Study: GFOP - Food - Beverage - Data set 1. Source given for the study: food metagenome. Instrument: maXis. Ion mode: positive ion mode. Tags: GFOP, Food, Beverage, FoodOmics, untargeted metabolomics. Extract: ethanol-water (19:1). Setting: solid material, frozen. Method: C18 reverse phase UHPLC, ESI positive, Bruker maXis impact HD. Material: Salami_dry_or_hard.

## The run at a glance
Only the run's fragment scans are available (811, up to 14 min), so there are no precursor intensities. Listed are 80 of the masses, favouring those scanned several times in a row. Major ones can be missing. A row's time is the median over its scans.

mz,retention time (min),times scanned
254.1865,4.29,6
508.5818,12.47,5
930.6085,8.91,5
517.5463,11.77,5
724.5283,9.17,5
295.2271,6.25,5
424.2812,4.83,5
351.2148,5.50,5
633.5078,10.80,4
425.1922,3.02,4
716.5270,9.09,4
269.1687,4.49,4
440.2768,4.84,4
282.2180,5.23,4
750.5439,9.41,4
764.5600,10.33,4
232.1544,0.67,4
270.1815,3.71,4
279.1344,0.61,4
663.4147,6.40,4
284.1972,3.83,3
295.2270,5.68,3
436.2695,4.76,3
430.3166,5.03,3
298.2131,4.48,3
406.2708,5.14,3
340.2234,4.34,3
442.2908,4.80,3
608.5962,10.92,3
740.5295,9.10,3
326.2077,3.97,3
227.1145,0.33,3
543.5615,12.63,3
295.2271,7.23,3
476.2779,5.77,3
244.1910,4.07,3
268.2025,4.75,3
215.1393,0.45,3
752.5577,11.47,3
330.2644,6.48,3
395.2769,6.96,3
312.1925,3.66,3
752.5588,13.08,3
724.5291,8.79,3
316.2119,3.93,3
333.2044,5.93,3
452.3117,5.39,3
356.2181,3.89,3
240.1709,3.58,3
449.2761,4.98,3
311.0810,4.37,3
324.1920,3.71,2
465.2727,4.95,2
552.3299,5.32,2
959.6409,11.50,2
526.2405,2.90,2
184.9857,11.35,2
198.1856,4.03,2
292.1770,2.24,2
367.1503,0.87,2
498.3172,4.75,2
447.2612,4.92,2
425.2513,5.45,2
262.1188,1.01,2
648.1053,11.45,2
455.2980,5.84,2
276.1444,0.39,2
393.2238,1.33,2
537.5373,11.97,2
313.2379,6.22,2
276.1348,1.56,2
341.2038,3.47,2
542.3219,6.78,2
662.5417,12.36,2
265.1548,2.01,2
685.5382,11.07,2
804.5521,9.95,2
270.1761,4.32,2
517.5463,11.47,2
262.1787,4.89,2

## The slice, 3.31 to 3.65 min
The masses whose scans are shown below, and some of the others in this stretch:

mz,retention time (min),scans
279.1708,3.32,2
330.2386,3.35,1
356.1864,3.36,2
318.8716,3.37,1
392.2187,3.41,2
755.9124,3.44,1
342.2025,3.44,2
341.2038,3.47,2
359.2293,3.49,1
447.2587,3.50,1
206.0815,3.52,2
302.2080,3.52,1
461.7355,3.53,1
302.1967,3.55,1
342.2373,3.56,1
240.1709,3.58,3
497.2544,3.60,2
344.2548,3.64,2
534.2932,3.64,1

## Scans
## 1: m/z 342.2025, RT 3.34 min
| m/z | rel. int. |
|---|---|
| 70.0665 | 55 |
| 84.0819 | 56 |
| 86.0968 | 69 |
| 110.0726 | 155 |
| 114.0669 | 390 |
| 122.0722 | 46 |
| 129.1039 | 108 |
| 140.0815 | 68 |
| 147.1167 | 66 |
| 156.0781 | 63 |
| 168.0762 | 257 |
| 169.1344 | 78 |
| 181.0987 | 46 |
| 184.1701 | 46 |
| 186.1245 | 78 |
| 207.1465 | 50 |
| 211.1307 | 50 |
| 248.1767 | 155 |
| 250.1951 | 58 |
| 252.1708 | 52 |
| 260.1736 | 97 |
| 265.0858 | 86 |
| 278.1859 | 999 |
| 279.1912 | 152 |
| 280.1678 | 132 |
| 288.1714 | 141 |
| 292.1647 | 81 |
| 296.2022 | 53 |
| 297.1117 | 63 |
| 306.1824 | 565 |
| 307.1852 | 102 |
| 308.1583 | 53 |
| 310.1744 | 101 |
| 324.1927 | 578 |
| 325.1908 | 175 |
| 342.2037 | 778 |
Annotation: Tentative composition C16H28N3O5+. Confidence 0.60.
Assigned peaks: m/z 342.2037 precursor | m/z 324.1927 C16H26N3O4+ | m/z 306.1824 C16H24N3O3+ | m/z 288.1714 C16H22N3O2+ | m/z 278.1859 C15H24N3O2+ | m/z 252.1708 C13H22N3O2+ | m/z 248.1767 C14H22N3O+ | m/z 186.1245 C8H16N3O2+ | m/z 184.1701 C11H22NO+ | m/z 169.1344 C9H17N2O+ | m/z 168.0762 C7H10N3O2+ | m/z 147.1167 C11H15+ | m/z 140.0815 C6H10N3O+ | m/z 122.0722 C6H8N3+ | m/z 114.0669 C4H8N3O+ | m/z 86.0968 C5H12N+ | m/z 84.0819 C5H10N+

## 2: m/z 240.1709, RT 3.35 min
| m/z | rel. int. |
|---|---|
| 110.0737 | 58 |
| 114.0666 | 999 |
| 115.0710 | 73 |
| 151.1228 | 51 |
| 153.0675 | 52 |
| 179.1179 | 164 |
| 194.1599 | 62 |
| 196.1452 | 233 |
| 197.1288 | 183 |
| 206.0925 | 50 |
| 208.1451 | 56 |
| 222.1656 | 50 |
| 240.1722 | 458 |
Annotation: Ion formula C12H22N3O2+; adduct and structure open. Confidence 0.95.
Assigned peaks: m/z 240.1722 precursor | m/z 208.1451 C11H18N3O+ | m/z 197.1288 C10H17N2O2+ | m/z 196.1452 C10H18N3O+ | m/z 179.1179 C10H15N2O+ | m/z 151.1228 C9H15N2+ | m/z 114.0666 C4H8N3O+

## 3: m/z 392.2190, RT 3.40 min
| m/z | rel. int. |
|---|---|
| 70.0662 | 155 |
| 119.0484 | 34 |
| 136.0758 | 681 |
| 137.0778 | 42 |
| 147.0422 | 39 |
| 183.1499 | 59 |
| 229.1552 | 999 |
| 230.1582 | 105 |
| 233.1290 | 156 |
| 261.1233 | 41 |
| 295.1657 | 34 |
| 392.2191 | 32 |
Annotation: Tentatively Tyr-Pro-Ile, CCC(C)C(NC(=O)C1CCCN1C(=O)C(N)Cc1ccc(O)cc1)C(=O)O or a related isomer (C20H29N3O5, [M+H]+). Confidence 0.52.
Assigned peaks: m/z 392.2191 precursor | m/z 261.1233 C14H17N2O3+ | m/z 233.1290 C13H17N2O2+ | m/z 229.1552 C11H21N2O3+ | m/z 183.1499 C10H19N2O+ | m/z 136.0758 C8H10NO+ | m/z 70.0662 C4H8N+
Candidates for C20H29N3O5 [M+H]+, with the chance of each: 18% Tyr-Pro-Ile, CCC(C)C(NC(=O)C1CCCN1C(=O)C(N)Cc1ccc(O)cc1)C(=O)O | 18% Tyr-Pro-Leu, CC(C)CC(NC(=O)C1CCCN1C(=O)C(N)Cc1ccc(O)cc1)C(=O)O | 64% none of these

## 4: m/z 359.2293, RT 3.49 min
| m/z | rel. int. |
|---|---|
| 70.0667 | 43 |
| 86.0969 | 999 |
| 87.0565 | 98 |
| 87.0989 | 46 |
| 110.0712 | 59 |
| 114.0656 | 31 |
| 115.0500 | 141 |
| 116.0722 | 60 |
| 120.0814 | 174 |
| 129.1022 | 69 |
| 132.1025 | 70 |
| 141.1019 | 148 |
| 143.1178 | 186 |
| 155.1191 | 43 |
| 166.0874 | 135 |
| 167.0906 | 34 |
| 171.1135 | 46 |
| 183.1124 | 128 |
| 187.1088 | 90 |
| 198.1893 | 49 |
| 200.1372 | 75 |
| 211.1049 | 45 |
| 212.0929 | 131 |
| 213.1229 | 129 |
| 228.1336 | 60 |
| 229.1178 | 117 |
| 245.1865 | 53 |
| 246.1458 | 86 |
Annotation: Likely formula C16H30N4O5 ([M+H]+, ion C16H31N4O5+). Confidence 0.82.
Assigned peaks: m/z 246.1458 C10H20N3O4+ | m/z 245.1865 C12H25N2O3+ | m/z 229.1178 C10H17N2O4+ | m/z 213.1229 C10H17N2O3+ | m/z 212.0929 C10H14NO4+ | m/z 211.1049 C5H15N4O5+ | m/z 187.1088 C8H15N2O3+ | m/z 183.1124 C9H15N2O2+ | m/z 171.1135 C8H15N2O2+ | m/z 166.0874 C9H12NO2+ | m/z 155.1191 C8H15N2O+ | m/z 143.1178 C7H15N2O+ | m/z 141.1019 C7H13N2O+ | m/z 132.1025 C6H14NO2+ | m/z 129.1022 C6H13N2O+ | m/z 120.0814 C8H10N+ | m/z 115.0500 C4H7N2O2+ | m/z 110.0712 C5H8N3+ | m/z 86.0969 C5H12N+
Candidates for C16H30N4O5 [M+H]+, with the chance of each: 15% Leu-Asn-Ile, CCC(C)C(NC(=O)C(CC(N)=O)NC(=O)C(N)CC(C)C)C(=O)O | 13% Ile-Asn-Leu, CCC(C)C(N)C(=O)NC(CC(N)=O)C(=O)NC(CC(C)C)C(=O)O | 12% Leu-Asn-Leu, CC(C)CC(N)C(=O)NC(CC(N)=O)C(=O)NC(CC(C)C)C(=O)O | 11% Ile-Asn-Ile, CCC(C)C(N)C(=O)NC(CC(N)=O)C(=O)NC(C(=O)O)C(C)CC | 49% none of these

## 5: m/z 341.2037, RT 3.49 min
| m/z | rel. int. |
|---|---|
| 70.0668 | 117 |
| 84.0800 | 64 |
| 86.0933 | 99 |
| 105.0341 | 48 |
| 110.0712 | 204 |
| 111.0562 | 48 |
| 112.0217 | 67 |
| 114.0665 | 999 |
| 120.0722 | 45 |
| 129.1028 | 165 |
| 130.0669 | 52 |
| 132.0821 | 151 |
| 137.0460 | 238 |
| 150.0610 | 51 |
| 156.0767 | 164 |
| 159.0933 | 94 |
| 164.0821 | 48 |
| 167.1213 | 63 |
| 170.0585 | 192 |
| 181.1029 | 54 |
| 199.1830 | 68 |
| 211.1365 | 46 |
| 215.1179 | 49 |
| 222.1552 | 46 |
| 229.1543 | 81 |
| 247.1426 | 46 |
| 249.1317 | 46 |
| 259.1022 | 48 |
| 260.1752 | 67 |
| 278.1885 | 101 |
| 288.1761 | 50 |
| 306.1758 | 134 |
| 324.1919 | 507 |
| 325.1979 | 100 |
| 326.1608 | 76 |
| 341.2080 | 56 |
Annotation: Fragments with one fitting formula: 137.0460 C5H5N4O+, 129.1028 C6H13N2O+, 114.0665 C4H8N3O+, 110.0712 C5H8N3+. Often a marker: 110.0712 (histidine immonium); isomers are possible.

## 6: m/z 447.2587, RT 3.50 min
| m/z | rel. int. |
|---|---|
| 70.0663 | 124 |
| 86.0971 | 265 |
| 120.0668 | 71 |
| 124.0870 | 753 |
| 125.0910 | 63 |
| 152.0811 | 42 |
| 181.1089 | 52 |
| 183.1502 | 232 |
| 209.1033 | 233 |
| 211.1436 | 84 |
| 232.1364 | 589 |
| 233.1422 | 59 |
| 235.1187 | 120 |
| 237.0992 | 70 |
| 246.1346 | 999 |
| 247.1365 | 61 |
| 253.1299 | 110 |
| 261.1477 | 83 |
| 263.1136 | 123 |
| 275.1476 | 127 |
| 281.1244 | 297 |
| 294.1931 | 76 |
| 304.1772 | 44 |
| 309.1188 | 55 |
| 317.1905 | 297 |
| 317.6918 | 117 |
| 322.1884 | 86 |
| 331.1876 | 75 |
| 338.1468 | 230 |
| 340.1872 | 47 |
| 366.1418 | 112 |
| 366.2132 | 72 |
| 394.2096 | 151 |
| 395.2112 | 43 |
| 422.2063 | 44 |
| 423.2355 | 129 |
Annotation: Likely formula C21H36N4O5 ([M+Na]+, ion C21H36N4NaO5+). This ion alone may not settle the call. Confidence 0.81.
Assigned peaks: m/z 340.1872 C16H26N3O5+ | m/z 331.1876 C18H28NaO4+ | m/z 281.1244 C12H17N4O4+ | m/z 275.1476 C12H20N4NaO2+ | m/z 263.1136 C12H15N4O3+ | m/z 253.1299 C11H17N4O3+ | m/z 246.1346 C11H20NO5+ | m/z 235.1187 C11H15N4O2+ | m/z 211.1436 C11H19N2O2+ | m/z 209.1033 C9H13N4O2+ | m/z 183.1502 C10H19N2O+ | m/z 181.1089 C8H13N4O+ | m/z 124.0870 C6H10N3+ | m/z 86.0971 C5H12N+

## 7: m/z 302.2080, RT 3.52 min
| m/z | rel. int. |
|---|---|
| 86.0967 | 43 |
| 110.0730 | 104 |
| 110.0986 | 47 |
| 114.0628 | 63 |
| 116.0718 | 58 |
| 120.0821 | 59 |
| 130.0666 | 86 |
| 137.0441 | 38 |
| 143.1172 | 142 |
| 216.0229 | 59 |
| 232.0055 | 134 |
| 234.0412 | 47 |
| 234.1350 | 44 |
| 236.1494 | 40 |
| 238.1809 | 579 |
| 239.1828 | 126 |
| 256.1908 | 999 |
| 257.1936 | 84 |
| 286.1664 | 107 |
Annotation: Ion formula C14H28N3O4+; adduct and structure open. This scan alone may not settle the call.

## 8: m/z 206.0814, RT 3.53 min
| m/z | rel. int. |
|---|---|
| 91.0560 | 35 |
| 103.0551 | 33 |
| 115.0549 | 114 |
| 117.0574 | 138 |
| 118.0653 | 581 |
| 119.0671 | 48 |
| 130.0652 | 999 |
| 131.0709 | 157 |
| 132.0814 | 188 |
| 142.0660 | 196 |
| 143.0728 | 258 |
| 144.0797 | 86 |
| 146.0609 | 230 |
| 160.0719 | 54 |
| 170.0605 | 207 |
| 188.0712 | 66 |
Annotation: C11H11NO3, seen as [M+H]+. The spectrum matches Indolelactic acid, C(c1c[nH]c2ccccc12)C(O)C(=O)O (MSI level 2). Belongs to Organoheterocyclic compounds / Indoles and derivatives.
Assigned peaks: m/z 188.0712 C11H10NO2+ | m/z 170.0605 C11H8NO+ | m/z 146.0609 C9H8NO+ | m/z 143.0728 C10H9N+• | m/z 142.0660 C10H8N+ | m/z 132.0814 C9H10N+ | m/z 130.0652 C9H8N+ indolylmethyl (quinolinium) | m/z 118.0653 C8H8N+ | m/z 117.0574 C8H7N+• | m/z 115.0549 C9H7+ | m/z 103.0551 C8H7+

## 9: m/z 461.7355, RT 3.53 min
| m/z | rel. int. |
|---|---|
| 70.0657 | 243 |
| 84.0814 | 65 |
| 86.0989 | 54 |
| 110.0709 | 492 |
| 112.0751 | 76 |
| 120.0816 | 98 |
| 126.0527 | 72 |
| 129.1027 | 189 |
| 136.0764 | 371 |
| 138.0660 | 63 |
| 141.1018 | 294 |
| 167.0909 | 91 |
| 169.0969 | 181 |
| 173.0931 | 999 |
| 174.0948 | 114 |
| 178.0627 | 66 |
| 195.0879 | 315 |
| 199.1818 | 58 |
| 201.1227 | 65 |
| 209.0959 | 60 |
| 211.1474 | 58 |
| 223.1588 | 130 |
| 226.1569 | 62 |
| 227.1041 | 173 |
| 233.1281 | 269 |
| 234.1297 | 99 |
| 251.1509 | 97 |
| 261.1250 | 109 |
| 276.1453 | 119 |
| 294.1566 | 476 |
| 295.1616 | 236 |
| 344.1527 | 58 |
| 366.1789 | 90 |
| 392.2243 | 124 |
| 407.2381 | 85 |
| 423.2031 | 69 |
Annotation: Fragments with one fitting formula: 138.0660 C6H8N3O+, 136.0764 C8H10NO+, 129.1027 C6H13N2O+, 84.0814 C5H10N+, 70.0657 C4H8N+. Often a marker: 136.0764 (tyrosine immonium), 70.0657 (proline immonium); isomers are possible.

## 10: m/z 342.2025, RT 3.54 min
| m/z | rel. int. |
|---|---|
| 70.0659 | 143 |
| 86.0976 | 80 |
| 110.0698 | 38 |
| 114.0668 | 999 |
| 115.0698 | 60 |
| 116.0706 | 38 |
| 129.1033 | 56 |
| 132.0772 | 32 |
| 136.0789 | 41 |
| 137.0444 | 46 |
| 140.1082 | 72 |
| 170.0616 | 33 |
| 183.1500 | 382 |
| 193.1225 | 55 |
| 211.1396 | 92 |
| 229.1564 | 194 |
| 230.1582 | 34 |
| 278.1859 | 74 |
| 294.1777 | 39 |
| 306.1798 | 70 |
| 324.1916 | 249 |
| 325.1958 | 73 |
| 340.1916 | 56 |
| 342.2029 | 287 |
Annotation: Tentative composition C16H28N3O5+. This ion alone may not settle the call. Confidence 0.83.
Assigned peaks: m/z 342.2029 precursor | m/z 324.1916 C16H26N3O4+ | m/z 278.1859 C15H24N3O2+ | m/z 193.1225 C12H17O2+ | m/z 183.1500 C10H19N2O+ | m/z 137.0444 C4H9O5+ | m/z 129.1033 C6H13N2O+ | m/z 114.0668 C4H8N3O+ | m/z 70.0659 C4H8N+

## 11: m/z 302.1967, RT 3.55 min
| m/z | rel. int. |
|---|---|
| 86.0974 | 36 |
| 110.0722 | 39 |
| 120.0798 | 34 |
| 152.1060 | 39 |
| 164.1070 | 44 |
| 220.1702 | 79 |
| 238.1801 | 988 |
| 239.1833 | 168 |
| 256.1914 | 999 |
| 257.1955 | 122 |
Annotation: Likely formula C15H27NO5 ([M+H]+, ion C15H28NO5+). Confidence 0.91.
Assigned peaks: m/z 256.1914 C14H26NO3+ | m/z 238.1801 C14H24NO2+ | m/z 220.1702 C14H22NO+ | m/z 164.1070 C10H14NO+

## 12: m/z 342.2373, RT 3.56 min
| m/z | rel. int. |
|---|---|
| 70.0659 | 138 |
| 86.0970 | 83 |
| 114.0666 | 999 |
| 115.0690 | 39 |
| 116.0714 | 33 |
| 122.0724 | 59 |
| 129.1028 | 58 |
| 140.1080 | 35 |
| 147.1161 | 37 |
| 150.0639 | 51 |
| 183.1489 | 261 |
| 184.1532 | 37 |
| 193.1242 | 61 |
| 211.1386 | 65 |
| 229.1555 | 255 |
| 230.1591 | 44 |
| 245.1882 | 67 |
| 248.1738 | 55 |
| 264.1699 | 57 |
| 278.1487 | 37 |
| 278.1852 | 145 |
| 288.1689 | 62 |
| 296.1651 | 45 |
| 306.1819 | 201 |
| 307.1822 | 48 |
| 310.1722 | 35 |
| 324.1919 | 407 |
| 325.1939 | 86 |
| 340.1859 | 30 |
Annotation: Fragments with one fitting formula: 129.1028 C6H13N2O+, 114.0666 C4H8N3O+, 86.0970 C5H12N+.

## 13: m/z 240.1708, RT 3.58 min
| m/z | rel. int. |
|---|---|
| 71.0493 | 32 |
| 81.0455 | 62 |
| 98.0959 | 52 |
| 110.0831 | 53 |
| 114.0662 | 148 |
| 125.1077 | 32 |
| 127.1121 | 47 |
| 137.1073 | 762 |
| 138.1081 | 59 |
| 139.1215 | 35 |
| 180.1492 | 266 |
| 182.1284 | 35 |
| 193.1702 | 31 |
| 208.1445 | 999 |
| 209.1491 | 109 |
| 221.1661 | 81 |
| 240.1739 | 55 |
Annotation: Likely formula C12H21N3O2 ([M+H]+, ion C12H22N3O2+). Confidence 0.96.
Assigned peaks: m/z 240.1739 precursor | m/z 208.1445 C11H18N3O+ | m/z 180.1492 C10H18N3+ | m/z 137.1073 C8H13N2+ | m/z 127.1121 C8H15O+ | m/z 114.0662 C4H8N3O+ | m/z 98.0959 C6H12N+ | m/z 81.0455 C4H5N2+

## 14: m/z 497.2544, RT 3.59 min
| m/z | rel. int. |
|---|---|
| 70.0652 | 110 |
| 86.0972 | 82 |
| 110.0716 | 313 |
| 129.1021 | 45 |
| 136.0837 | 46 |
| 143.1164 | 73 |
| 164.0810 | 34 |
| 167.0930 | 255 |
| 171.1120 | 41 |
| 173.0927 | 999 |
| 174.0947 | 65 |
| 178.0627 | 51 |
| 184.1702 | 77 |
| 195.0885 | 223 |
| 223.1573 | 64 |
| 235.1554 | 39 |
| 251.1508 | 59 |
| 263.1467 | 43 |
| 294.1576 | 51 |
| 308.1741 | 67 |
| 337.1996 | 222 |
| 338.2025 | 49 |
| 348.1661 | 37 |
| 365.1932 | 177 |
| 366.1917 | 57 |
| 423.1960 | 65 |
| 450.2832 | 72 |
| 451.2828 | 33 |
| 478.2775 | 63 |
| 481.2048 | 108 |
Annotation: Formula candidates: C22H37N6O5S+, score 0.08. Fragments with one fitting formula: 173.0927 C7H13N2O3+, 167.0930 C7H11N4O+, 110.0716 C5H8N3+, 70.0652 C4H8N+. Often a marker: 110.0716 (histidine immonium); isomers are possible.

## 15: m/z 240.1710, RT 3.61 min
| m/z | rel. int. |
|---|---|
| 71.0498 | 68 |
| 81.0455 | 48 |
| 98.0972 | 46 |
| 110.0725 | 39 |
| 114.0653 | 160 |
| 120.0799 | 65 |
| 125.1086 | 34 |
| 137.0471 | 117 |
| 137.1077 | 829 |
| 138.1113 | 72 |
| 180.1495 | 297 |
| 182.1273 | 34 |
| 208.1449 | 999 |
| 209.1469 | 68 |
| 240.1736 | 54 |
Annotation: Likely formula C12H21N3O2 ([M+H]+, ion C12H22N3O2+). Confidence 0.96.
Assigned peaks: m/z 240.1736 precursor | m/z 208.1449 C11H18N3O+ | m/z 180.1495 C10H18N3+ | m/z 137.1077 C8H13N2+ | m/z 137.0471 C7H7NO2+• | m/z 98.0972 C6H12N+ | m/z 81.0455 C4H5N2+ | m/z 71.0498 C4H7O+

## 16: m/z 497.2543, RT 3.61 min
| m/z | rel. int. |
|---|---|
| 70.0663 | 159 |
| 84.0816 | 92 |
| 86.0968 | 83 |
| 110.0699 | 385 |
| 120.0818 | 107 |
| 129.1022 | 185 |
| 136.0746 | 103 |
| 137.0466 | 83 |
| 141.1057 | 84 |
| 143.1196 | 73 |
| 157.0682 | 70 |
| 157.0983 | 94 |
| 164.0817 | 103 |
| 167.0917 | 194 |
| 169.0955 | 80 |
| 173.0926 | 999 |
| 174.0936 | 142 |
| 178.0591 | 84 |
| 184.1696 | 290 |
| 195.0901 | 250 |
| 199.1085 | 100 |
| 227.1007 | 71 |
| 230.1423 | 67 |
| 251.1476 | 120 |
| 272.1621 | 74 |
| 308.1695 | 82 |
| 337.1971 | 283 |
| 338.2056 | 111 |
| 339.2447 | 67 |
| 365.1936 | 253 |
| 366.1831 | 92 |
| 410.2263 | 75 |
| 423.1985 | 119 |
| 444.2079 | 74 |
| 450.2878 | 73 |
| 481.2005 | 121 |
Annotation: Fragments with one fitting formula: 173.0926 C7H13N2O3+, 167.0917 C6H15O5+, 129.1022 C6H13N2O+, 86.0968 C5H12N+.

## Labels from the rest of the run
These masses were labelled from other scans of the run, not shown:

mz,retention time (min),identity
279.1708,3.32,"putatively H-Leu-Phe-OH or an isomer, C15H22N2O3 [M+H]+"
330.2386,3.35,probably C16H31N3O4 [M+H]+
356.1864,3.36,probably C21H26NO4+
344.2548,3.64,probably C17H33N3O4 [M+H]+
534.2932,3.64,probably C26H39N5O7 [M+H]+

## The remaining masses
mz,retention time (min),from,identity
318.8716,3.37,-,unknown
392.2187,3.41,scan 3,"tentatively Tyr-Pro-Ile or an isomer, C20H29N3O5 [M+H]+"
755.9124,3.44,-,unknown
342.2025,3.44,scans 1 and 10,tentatively C16H28N3O5+
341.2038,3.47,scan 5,unknown
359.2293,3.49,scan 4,probably C16H30N4O5 [M+H]+
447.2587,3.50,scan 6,probably C21H36N4O5 [M+Na]+
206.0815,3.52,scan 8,"putatively Indolelactic acid, C11H11NO3 [M+H]+"
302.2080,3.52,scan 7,probably C14H28N3O4+
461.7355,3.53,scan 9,unknown
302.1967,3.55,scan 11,probably C15H27NO5 [M+H]+
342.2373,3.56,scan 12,unknown
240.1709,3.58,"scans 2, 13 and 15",probably C12H21N3O2 [M+H]+
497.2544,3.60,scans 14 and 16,unknown